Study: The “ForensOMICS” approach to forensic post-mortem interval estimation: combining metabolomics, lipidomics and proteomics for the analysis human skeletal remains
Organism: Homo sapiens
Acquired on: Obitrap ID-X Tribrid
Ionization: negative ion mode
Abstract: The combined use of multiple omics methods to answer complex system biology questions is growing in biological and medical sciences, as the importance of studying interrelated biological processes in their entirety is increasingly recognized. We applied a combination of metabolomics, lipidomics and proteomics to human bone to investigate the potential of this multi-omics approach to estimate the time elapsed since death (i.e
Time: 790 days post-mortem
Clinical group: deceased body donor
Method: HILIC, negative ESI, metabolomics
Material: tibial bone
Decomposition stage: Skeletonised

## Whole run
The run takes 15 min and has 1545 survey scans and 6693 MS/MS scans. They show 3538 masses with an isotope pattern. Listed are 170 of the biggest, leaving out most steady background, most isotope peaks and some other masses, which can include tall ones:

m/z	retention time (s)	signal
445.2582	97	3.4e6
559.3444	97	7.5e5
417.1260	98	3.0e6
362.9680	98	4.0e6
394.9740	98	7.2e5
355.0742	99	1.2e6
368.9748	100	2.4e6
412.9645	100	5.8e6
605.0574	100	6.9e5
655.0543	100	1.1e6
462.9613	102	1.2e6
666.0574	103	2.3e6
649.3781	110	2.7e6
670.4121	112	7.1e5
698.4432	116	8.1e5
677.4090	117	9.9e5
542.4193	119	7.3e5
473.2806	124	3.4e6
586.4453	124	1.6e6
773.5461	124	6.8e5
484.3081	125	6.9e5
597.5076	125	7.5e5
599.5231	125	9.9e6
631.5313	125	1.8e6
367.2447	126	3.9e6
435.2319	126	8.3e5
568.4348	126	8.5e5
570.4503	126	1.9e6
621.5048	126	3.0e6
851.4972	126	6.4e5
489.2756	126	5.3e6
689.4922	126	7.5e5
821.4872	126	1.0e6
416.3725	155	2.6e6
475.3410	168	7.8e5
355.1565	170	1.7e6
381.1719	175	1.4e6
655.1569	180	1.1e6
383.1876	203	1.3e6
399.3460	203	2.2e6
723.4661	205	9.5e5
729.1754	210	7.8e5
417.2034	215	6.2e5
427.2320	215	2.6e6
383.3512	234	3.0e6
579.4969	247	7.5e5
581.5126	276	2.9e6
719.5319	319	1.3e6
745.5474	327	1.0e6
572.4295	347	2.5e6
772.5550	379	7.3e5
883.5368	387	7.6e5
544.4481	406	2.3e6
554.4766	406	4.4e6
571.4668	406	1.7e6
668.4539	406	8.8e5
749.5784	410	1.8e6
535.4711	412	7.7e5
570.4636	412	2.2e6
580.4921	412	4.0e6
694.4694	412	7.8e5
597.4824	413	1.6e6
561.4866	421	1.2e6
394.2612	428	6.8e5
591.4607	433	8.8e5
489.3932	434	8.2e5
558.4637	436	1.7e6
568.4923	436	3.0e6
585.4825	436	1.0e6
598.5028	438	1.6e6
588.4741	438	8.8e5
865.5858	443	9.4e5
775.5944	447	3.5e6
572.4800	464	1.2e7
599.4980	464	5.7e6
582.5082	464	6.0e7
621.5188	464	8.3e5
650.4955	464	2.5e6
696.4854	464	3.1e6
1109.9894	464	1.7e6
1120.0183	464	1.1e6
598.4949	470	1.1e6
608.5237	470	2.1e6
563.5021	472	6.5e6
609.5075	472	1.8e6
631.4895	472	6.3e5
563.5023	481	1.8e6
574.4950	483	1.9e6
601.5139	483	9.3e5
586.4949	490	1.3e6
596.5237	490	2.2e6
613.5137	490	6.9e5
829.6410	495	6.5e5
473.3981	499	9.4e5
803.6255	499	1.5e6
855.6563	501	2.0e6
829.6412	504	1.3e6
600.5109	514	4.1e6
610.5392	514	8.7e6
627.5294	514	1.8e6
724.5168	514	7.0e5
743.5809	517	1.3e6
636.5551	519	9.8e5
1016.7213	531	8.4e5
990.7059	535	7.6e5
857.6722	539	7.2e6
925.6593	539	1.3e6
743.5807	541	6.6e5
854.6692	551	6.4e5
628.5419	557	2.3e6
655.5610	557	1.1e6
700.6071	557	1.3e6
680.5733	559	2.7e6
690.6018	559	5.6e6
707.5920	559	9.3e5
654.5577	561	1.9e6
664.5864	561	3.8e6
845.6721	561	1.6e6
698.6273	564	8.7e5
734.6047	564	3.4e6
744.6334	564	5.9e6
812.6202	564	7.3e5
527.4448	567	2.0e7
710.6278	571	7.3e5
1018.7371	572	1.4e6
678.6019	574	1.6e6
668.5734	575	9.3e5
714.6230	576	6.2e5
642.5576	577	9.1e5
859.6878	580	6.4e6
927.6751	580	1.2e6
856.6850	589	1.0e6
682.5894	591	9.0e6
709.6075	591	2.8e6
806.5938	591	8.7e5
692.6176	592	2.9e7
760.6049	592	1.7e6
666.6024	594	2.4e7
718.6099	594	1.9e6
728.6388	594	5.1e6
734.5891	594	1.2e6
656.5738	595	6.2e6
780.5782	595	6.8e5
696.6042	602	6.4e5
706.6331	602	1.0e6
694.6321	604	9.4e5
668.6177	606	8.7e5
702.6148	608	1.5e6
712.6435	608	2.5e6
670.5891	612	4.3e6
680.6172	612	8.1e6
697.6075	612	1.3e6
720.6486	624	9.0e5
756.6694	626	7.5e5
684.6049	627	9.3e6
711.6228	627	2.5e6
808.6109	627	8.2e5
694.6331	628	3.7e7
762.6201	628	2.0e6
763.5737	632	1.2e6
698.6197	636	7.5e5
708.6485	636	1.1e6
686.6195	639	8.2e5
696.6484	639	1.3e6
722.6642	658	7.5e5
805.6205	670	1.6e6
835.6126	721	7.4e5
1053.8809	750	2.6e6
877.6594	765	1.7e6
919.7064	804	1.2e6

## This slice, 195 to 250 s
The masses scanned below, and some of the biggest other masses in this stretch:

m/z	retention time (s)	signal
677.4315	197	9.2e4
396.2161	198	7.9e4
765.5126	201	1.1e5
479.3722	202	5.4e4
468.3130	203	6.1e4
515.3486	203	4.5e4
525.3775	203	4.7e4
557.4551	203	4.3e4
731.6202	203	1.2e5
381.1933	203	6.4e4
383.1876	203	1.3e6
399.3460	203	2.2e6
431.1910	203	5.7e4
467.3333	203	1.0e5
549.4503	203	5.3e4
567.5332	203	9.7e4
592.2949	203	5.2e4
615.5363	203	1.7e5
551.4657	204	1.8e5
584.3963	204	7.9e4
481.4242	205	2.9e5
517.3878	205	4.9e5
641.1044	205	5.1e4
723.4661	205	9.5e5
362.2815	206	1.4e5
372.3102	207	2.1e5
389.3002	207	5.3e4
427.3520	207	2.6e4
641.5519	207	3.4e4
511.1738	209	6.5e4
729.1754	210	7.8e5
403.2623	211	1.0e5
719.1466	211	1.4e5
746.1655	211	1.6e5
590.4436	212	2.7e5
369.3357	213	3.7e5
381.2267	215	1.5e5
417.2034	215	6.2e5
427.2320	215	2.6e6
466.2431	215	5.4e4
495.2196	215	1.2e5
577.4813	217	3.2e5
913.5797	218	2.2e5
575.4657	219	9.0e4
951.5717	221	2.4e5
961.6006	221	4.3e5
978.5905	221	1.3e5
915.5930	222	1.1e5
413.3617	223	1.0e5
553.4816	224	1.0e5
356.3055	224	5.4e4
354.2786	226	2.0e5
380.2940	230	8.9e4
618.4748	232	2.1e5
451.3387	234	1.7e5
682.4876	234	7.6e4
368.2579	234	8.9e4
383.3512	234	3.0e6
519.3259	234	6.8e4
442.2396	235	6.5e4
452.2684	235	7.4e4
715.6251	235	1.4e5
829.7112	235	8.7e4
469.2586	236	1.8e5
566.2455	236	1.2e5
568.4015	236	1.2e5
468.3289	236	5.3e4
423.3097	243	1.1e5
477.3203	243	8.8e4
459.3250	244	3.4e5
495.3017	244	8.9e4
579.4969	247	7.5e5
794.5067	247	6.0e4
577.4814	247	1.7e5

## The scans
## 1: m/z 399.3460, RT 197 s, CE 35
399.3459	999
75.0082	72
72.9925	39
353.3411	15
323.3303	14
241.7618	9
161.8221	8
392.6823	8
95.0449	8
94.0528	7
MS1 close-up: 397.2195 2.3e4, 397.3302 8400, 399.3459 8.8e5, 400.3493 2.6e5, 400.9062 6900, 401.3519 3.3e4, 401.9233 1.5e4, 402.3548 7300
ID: The ion is C24H47O4-. (p = 0.96).
Fragment ions: 399.3459 = precursor; 353.3411 = C23H45O2- (loss of CH2O2); 323.3303 = C22H43O- (loss of C2H4O3); 75.0082 = C2H3O3-; 72.9925 = C2HO3-

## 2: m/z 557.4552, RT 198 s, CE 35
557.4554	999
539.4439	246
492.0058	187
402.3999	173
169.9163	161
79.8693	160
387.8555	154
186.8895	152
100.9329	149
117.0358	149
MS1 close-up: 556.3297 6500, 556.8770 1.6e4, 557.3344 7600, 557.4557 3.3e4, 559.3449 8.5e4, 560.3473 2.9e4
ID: The ion is C36H61O4-. A better scan would help confirm this. Some main peaks are unassigned, so the spectrum may be mixed.

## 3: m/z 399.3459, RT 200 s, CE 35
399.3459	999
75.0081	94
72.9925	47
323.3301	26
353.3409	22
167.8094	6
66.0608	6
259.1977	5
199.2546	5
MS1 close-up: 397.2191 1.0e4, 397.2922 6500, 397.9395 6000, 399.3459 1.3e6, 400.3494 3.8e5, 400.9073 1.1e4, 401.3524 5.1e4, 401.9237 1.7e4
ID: The ion is C24H47O4-. (p = 0.96).
Fragment ions: 399.3459 = precursor; 353.3409 = C23H45O2- (loss of CH2O2); 323.3301 = C22H43O- (loss of C2H4O3); 75.0081 = C2H3O3-; 72.9925 = C2HO3-

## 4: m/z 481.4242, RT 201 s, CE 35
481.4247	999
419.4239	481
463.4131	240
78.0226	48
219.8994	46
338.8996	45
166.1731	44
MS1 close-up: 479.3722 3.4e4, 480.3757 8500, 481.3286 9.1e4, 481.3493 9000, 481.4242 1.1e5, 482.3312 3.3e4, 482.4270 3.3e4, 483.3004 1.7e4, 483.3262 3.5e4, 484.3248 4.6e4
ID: Ion formula probably C30H57O4-. (p = 0.77).
Candidates for C30H58O4 [M-H]-, with the chance of each: 0.22 Equisetolic acid, O=C(O)CCCCCCCCCCCCCCCCCCCCCCCCCCCCC(=O)O; 0.16 13,14-Dimethyloctacosanedioic acid, CC(CCCCCCCCCCCCCC(=O)O)C(C)CCCCCCCCCCCC(=O)O; 0.11 2-ethyl-2,3-dihexylhexadecanedioic acid, CCCCCCC(CCCCCCCCCCCCC(=O)O)C(CC)(CCCCCC)C(=O)O; 0.51 other
Fragment ions: 481.4247 = precursor; 463.4131 = C30H55O3- (loss of H2O); 419.4239 = C29H55O- (loss of CH2O3)

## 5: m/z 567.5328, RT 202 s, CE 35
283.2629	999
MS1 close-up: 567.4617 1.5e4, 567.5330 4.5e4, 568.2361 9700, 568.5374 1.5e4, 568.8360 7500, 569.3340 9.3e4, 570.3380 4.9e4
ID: Ion formula probably C36H71O4-. (p = 0.64).
Fragment ions: 283.2629 = C18H35O2-

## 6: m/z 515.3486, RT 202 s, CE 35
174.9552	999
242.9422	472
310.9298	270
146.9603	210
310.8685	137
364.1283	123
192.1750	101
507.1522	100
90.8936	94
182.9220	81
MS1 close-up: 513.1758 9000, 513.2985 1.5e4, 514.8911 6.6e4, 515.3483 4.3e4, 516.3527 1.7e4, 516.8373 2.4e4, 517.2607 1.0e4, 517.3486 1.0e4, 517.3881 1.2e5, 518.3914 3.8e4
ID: Ion formula probably C29H52ClO5-. This ion alone may not settle the call. Some main peaks are unassigned, so the spectrum may be mixed. The spectrum may be mixed.

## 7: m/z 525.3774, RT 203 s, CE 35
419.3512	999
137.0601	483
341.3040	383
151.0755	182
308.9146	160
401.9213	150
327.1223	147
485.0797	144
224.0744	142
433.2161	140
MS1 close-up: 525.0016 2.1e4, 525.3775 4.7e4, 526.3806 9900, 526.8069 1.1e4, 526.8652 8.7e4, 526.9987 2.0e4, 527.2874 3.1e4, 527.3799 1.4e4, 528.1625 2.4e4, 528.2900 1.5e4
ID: Comes out with scan 6, and the two masses fit one molecule, C29H52O5, as [M+Cl]- there and [M+HCOO]- here. That would make the ion C30H53O7-.
Fragment ions: 419.3512 = C27H47O3-; 341.3040 = C21H41O3-; 151.0755 = C9H11O2-; 137.0601 = C8H9O2-

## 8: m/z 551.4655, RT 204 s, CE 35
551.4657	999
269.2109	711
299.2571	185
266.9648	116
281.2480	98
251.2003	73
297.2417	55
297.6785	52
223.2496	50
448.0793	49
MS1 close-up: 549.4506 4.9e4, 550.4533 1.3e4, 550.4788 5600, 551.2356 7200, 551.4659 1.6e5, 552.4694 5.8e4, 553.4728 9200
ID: Ion formula probably C34H63O5-. A better scan would help confirm this. (p = 0.76).
Fragment ions: 551.4657 = precursor; 299.2571 = C18H35O3-; 297.2417 = C18H33O3-; 281.2480 = C18H33O2-; 269.2109 = C16H29O3-; 251.2003 = C16H27O2-

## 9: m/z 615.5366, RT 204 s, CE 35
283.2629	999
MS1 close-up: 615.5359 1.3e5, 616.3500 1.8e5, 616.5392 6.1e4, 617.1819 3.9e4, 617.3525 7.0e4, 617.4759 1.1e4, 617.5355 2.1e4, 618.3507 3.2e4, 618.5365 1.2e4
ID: Ion formula probably C40H71O4-. (p = 0.64).
Fragment ions: 283.2629 = C18H35O2-

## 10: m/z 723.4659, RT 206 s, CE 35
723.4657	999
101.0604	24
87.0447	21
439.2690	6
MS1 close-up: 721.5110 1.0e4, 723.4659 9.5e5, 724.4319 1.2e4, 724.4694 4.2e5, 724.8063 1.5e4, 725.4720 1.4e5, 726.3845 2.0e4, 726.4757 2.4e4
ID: [M-H]- of C40H68O11; best candidate, uncertain: Nigericin, COC1CC(CC2CCC(C)C(C(C)C(=O)O)O2)OC2(OC(C)(C3CCC(C)(C4OC(C5OC(O)(CO)C(C)CC5C)CC4C)O3)CC2C)C1C. (p = 0.55).
Candidates for C40H68O11 [M-H]-, with the chance of each: 0.55 Nigericin, COC1CC(CC2CCC(C)C(C(C)C(=O)O)O2)OC2(OC(C)(C3CCC(C)(C4OC(C5OC(O)(CO)C(C)CC5C)CC4C)O3)CC2C)C1C; 0.12 CC1CC(C)C(O)(CO)OC1C1CC(C)C(C2(C)CCC(C3(C)CC(C)C4(OC(CC5CCC(C)C(C(C)C(=O)O)O5)CC(CO)C4C)O3)O2)O1; 0.07 Abierixin, COC1CC(CC(O)CCC(C)C=C(C)C(=O)O)OC2(OC(C)(C3CCC(C)(C4OC(C5OC(O)(CO)C(C)CC5C)CC4C)O3)CC2C)C1C; 0.26 other
Fragment ions: 723.4657 = precursor; 439.2690 = C24H39O7-; 101.0604 = C5H9O2-; 87.0447 = C4H7O2-

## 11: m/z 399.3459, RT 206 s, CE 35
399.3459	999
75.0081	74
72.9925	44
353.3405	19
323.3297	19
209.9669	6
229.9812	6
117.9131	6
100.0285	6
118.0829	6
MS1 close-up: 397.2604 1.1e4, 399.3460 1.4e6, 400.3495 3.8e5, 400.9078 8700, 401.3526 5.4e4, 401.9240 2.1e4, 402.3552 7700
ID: The ion is C24H47O4-. (p = 0.96).
Fragment ions: 399.3459 = precursor; 353.3405 = C23H45O2- (loss of CH2O2); 323.3297 = C22H43O- (loss of C2H4O3); 75.0081 = C2H3O3-; 72.9925 = C2HO3-

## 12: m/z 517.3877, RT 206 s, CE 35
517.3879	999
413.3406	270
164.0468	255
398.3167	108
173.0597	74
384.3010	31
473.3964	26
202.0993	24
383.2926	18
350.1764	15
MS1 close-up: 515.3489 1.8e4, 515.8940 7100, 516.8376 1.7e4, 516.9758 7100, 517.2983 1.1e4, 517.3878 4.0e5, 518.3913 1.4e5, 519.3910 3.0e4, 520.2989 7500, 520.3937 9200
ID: Tentative formulas, best first: C32H53O5- 0.58. Top candidate: [M-H]- of C32H54O5. Assuming C32H53O5-: assigned product ions: 473.3964 C31H53O3-, 413.3406 C28H45O2-, 383.2926 C26H39O2-, 173.0597 C11H9O2-. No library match.

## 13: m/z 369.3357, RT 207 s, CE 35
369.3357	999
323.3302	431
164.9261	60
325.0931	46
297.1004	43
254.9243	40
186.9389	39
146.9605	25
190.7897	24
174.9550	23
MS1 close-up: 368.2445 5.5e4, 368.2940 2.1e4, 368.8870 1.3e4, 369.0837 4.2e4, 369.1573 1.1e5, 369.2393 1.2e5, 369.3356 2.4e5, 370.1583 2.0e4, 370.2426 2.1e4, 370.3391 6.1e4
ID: Ion formula probably C23H45O3-. (p = 0.72) Likely class: Fatty Acyls. The spectrum may be mixed.
Fragment ions: 369.3357 = precursor; 323.3302 = C22H43O- (loss of CH2O2)

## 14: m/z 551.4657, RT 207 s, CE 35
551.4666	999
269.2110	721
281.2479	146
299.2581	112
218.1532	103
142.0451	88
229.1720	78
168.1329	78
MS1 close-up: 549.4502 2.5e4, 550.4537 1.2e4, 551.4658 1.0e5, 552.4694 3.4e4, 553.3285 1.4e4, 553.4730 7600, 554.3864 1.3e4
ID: The ion is C34H63O5-. (p = 0.96). Likely class: Fatty Acyls.
Fragment ions: 551.4666 = precursor; 299.2581 = C18H35O3-; 281.2479 = C18H33O2-; 269.2110 = C16H29O3-

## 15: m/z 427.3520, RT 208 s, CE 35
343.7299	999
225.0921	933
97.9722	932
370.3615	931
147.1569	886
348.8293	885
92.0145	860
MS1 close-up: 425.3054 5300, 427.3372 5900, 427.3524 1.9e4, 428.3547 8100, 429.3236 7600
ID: Ion formula probably C24H47N2O4-. A better scan would help confirm this. Some main peaks are unassigned, so the spectrum may be mixed.

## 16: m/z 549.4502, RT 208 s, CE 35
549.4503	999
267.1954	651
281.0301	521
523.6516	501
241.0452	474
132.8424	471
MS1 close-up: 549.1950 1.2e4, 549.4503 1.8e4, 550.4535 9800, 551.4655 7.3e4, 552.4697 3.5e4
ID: The ion is C34H61O5-. A better scan would help confirm this. Some main peaks are unassigned, so the spectrum may be mixed.

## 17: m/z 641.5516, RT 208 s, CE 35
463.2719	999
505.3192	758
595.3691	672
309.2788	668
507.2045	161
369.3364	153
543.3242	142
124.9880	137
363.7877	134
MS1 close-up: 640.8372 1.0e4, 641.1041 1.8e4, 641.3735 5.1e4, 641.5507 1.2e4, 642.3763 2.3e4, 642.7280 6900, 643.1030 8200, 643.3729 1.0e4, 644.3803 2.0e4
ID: Ion C42H73O4-, likely [M-H]- of C42H74O4; structure open. Some main peaks are unassigned, so the spectrum may be mixed. The spectrum may be mixed.

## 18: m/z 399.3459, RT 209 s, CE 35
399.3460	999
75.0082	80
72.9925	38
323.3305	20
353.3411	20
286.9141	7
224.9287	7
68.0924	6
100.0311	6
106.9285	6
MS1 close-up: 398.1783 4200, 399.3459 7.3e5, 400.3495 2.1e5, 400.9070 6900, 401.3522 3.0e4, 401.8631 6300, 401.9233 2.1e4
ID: The ion is C24H47O4-. (p = 0.96).
Fragment ions: 399.3460 = precursor; 353.3411 = C23H45O2- (loss of CH2O2); 323.3305 = C22H43O- (loss of C2H4O3); 75.0082 = C2H3O3-; 72.9925 = C2HO3-

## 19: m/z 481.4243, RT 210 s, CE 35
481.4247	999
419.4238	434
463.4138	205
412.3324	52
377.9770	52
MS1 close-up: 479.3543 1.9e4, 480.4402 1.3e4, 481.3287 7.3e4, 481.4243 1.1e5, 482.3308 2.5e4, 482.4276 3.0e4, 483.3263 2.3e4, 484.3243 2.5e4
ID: The ion is C30H57O4-. (p = 0.96). Likely class: Fatty Acyls.
Candidates for C30H58O4 [M-H]-, with the chance of each: 0.26 Equisetolic acid, O=C(O)CCCCCCCCCCCCCCCCCCCCCCCCCCCCC(=O)O; 0.18 13,14-Dimethyloctacosanedioic acid, CC(CCCCCCCCCCCCCC(=O)O)C(C)CCCCCCCCCCCC(=O)O; 0.11 2-ethyl-2,3-dihexylhexadecanedioic acid, CCCCCCC(CCCCCCCCCCCCC(=O)O)C(CC)(CCCCCC)C(=O)O; 0.45 other
Fragment ions: 481.4247 = precursor; 463.4138 = C30H55O3- (loss of H2O); 419.4238 = C29H55O- (loss of CH2O3)

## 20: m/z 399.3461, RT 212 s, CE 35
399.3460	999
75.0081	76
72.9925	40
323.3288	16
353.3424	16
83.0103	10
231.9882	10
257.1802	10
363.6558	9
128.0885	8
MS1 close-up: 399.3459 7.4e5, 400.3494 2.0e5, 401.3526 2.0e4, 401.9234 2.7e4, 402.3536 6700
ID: The ion is C24H47O4-. (p = 0.96).
Fragment ions: 399.3460 = precursor; 353.3424 = C23H45O2- (loss of CH2O2); 323.3288 = C22H43O- (loss of C2H4O3); 75.0081 = C2H3O3-; 72.9925 = C2HO3-

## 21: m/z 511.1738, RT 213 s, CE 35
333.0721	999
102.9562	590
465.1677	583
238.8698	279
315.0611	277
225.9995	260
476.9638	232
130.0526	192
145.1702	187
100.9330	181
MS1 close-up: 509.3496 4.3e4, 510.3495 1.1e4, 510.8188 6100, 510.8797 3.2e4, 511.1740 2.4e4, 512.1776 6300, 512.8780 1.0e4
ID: Losses from the precursor: CH2O2 to 465.1677. Tentative formulas, best first: C27H31N2O4S2- 0.08. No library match. The spectrum may be mixed.

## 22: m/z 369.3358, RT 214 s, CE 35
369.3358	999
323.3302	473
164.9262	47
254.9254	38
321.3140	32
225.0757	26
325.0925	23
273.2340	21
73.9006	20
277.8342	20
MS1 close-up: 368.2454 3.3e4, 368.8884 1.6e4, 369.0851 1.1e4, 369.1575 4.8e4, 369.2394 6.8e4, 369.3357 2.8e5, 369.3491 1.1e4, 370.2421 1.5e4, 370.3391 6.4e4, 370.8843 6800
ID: The ion is C23H45O3-. (p = 0.91). Likely class: Fatty Acyls. A better scan would help confirm this.
Fragment ions: 369.3358 = precursor; 323.3302 = C22H43O- (loss of CH2O2); 321.3140 = C22H41O- (loss of CH4O2)

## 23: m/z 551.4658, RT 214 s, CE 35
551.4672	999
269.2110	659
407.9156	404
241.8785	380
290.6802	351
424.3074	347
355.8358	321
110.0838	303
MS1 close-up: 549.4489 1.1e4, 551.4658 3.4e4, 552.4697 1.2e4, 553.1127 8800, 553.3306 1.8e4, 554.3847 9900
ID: Ion formula probably C34H63O5-. A better scan would help confirm this. Some main peaks are unassigned, so the spectrum may be mixed.

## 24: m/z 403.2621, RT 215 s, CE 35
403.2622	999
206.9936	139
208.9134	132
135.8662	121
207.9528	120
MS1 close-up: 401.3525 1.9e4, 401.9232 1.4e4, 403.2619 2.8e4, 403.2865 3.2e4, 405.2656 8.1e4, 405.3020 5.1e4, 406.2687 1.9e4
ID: The ion is C28H35O2-. A better scan would help confirm this. The spectrum may be mixed.

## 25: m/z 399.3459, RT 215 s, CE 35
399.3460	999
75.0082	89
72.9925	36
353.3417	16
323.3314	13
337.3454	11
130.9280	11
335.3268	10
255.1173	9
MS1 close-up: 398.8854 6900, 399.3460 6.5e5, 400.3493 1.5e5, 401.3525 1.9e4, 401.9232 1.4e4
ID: The ion is C24H47O4-. (p = 0.96).
Fragment ions: 399.3460 = precursor; 353.3417 = C23H45O2- (loss of CH2O2); 337.3454 = C23H45O- (loss of CH2O3); 323.3314 = C22H43O- (loss of C2H4O3); 75.0082 = C2H3O3-; 72.9925 = C2HO3-

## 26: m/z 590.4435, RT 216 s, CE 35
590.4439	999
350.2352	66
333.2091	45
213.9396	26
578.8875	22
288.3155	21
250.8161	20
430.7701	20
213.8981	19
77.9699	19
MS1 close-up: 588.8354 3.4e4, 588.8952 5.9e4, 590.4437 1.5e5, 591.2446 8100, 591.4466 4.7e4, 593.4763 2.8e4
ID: The ion is C32H64NO6S-. A better scan would help confirm this.

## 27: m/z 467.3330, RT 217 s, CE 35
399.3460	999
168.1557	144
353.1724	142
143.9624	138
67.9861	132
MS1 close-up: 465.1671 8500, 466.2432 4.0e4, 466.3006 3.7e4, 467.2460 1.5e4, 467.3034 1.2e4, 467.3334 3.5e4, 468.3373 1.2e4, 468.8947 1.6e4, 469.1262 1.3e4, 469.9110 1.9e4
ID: Ion formula probably C25H48NaO6-. This ion alone may not settle the call. (p = 0.64).
Fragment ions: 399.3460 = C24H47O4- (loss of CHNaO2)

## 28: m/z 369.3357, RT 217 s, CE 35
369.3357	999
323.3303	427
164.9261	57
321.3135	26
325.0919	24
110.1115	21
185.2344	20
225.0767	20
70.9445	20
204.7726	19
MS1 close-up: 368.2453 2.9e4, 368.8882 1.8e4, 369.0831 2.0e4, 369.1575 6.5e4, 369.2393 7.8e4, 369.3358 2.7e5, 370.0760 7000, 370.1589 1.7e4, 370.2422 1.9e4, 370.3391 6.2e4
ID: The ion is C23H45O3-. (p = 0.91). Likely class: Fatty Acyls. A better scan would help confirm this.
Fragment ions: 369.3357 = precursor; 323.3303 = C22H43O- (loss of CH2O2); 321.3135 = C22H41O- (loss of CH4O2)

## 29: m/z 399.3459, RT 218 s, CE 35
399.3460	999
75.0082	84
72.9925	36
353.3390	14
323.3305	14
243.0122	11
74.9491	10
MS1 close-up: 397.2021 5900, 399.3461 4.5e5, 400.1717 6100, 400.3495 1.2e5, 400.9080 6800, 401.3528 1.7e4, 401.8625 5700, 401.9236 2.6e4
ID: The ion is C24H47O4-. (p = 0.96).
Fragment ions: 399.3460 = precursor; 353.3390 = C23H45O2- (loss of CH2O2); 323.3305 = C22H43O- (loss of C2H4O3); 75.0082 = C2H3O3-; 72.9925 = C2HO3-

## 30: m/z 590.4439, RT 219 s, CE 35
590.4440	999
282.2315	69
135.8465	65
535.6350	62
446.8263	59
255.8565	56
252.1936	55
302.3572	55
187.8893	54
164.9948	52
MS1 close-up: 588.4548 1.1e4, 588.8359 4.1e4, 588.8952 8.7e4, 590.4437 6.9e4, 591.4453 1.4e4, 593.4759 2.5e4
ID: The ion is C32H64NO6S-. A better scan would help confirm this.

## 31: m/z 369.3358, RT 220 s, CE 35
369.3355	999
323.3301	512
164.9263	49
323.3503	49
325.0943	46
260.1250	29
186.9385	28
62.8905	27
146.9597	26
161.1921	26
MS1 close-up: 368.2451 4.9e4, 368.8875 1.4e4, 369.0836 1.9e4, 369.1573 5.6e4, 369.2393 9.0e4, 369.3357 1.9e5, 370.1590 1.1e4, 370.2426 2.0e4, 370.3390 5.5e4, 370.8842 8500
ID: The ion is C23H45O3-. (p = 0.91). Likely class: Fatty Acyls. A better scan would help confirm this.
Fragment ions: 369.3355 = precursor; 323.3301 = C22H43O- (loss of CH2O2)

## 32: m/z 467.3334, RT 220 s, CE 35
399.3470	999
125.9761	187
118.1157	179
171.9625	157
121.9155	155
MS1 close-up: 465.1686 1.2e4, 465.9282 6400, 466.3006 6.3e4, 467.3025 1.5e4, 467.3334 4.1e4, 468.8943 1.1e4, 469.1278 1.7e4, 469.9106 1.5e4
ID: [M-H+HCOONa]- of C24H48O4; a weak lead is 2,3-dihydroxytetracosanoic acid, CCCCCCCCCCCCCCCCCCCCCC(O)C(O)C(=O)O or something close to it. This ion alone may not settle the call. (p = 0.54).
Fragment ions: 399.3470 = C24H47O4- (loss of CHNaO2)

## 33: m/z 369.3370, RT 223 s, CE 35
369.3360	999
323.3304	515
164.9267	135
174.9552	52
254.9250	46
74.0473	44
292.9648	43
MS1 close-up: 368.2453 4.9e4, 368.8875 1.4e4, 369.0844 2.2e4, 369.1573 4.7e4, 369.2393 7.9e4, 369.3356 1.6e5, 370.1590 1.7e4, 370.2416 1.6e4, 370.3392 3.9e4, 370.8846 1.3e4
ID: The ion is C23H45O3-. (p = 0.94). Likely class: Fatty Acyls.
Fragment ions: 369.3360 = precursor; 323.3304 = C22H43O- (loss of CH2O2)

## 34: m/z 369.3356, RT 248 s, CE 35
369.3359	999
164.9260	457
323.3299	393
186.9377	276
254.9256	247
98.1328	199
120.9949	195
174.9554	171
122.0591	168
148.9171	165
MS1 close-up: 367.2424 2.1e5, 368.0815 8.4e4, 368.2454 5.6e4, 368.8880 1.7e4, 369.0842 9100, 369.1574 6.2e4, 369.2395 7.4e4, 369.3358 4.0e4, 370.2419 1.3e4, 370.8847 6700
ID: Ion formula probably C23H45O3-. A better scan would help confirm this. Some main peaks are unassigned, so the spectrum may be mixed. The spectrum may be mixed.

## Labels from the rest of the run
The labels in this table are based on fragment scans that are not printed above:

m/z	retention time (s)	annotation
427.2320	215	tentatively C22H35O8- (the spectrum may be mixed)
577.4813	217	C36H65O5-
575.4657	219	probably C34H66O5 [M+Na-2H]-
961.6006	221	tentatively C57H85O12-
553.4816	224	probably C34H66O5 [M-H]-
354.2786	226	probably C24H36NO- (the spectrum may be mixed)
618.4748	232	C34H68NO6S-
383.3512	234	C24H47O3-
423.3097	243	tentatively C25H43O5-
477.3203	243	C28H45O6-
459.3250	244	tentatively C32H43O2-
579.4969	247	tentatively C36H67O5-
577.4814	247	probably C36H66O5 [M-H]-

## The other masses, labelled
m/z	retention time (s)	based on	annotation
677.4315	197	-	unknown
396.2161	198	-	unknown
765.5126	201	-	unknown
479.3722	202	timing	probably [M-H]- of the molecule that gives 525.3775 (C29H52O5)
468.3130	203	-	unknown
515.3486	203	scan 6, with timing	probably [M+Cl]- of the molecule that gives 525.3775 (C29H52O5)
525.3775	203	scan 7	probably C30H53O7-, which with 479.3722 and 515.3486 fits [M+HCOO]- of C29H52O5
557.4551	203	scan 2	probably C36H61O4- (the spectrum may be mixed)
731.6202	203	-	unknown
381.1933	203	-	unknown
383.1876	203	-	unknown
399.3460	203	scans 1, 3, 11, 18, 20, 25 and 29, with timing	probably [M-H]- of the molecule that gives 467.3333 (tentatively 2,3-dihydroxytetracosanoic acid or an isomer)
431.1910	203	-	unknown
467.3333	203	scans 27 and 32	tentatively 2,3-dihydroxytetracosanoic acid or an isomer, C24H48O4 [M-H+HCOONa]-
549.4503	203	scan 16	probably C34H61O5- (the spectrum may be mixed)
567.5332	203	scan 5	tentatively C36H71O4-
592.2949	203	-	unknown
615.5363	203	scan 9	tentatively C40H71O4-
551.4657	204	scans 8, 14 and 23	tentatively C34H63O5-
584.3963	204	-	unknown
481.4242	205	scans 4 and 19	tentatively C30H57O4-
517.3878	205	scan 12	unknown
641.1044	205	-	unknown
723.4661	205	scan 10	tentatively Nigericin, C40H68O11 [M-H]-
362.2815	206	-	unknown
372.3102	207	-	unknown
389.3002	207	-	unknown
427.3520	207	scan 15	tentatively C24H47N2O4- (the spectrum may be mixed)
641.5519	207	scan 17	probably C42H74O4 [M-H]- (the spectrum may be mixed)
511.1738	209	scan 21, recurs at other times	unknown (perhaps background, or a peak's tail)
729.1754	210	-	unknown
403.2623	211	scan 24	probably C28H35O2- (the spectrum may be mixed)
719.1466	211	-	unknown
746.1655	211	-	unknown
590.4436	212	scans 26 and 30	probably C32H64NO6S-
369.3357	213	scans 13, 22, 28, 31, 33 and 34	tentatively C23H45O3- (the spectrum may be mixed)
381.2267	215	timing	probably [M-H]- of the molecule that gives 427.2320 (tentatively C21H34O6)
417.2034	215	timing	probably [M+Cl]- of the molecule that gives 427.2320 (tentatively C21H34O6)
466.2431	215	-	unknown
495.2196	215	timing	probably [M+HCOO+HCOONa]- of the molecule that gives 427.2320 (tentatively C21H34O6)
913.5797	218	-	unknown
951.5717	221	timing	probably [M+Cl]- of the molecule that gives 961.6006 (tentatively C56H84O10)
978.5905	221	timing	probably [M+NO3]- of the molecule that gives 961.6006 (tentatively C56H84O10)
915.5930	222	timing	probably [M-H]- of the molecule that gives 961.6006 (tentatively C56H84O10)
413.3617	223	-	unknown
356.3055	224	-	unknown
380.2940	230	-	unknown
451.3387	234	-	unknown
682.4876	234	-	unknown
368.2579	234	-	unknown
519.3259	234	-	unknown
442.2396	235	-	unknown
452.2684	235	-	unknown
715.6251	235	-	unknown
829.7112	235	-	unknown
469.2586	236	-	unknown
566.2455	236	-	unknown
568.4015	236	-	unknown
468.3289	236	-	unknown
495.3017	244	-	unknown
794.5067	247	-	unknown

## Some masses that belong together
- At 203 s, 3 masses probably come from one molecule, C29H52O5: 525.3775 [M+HCOO]-, 479.3722 [M-H]- and 515.3486 [M+Cl]-.
- At 203 s, 2 masses probably come from one molecule, tentatively 2,3-dihydroxytetracosanoic acid or an isomer (C24H48O4): 467.3333 [M-H+HCOONa]- and 399.3460 [M-H]-.
- At 215 s, 4 masses probably come from one molecule, C21H34O6: 427.2320 [M+HCOO]-, 381.2267 [M-H]-, 417.2034 [M+Cl]- and 495.2196 [M+HCOO+HCOONa]-.
- At 221 s, 4 masses probably come from one molecule, C56H84O10: 961.6006 [M+HCOO]-, 915.5930 [M-H]-, 951.5717 [M+Cl]- and 978.5905 [M+NO3]-.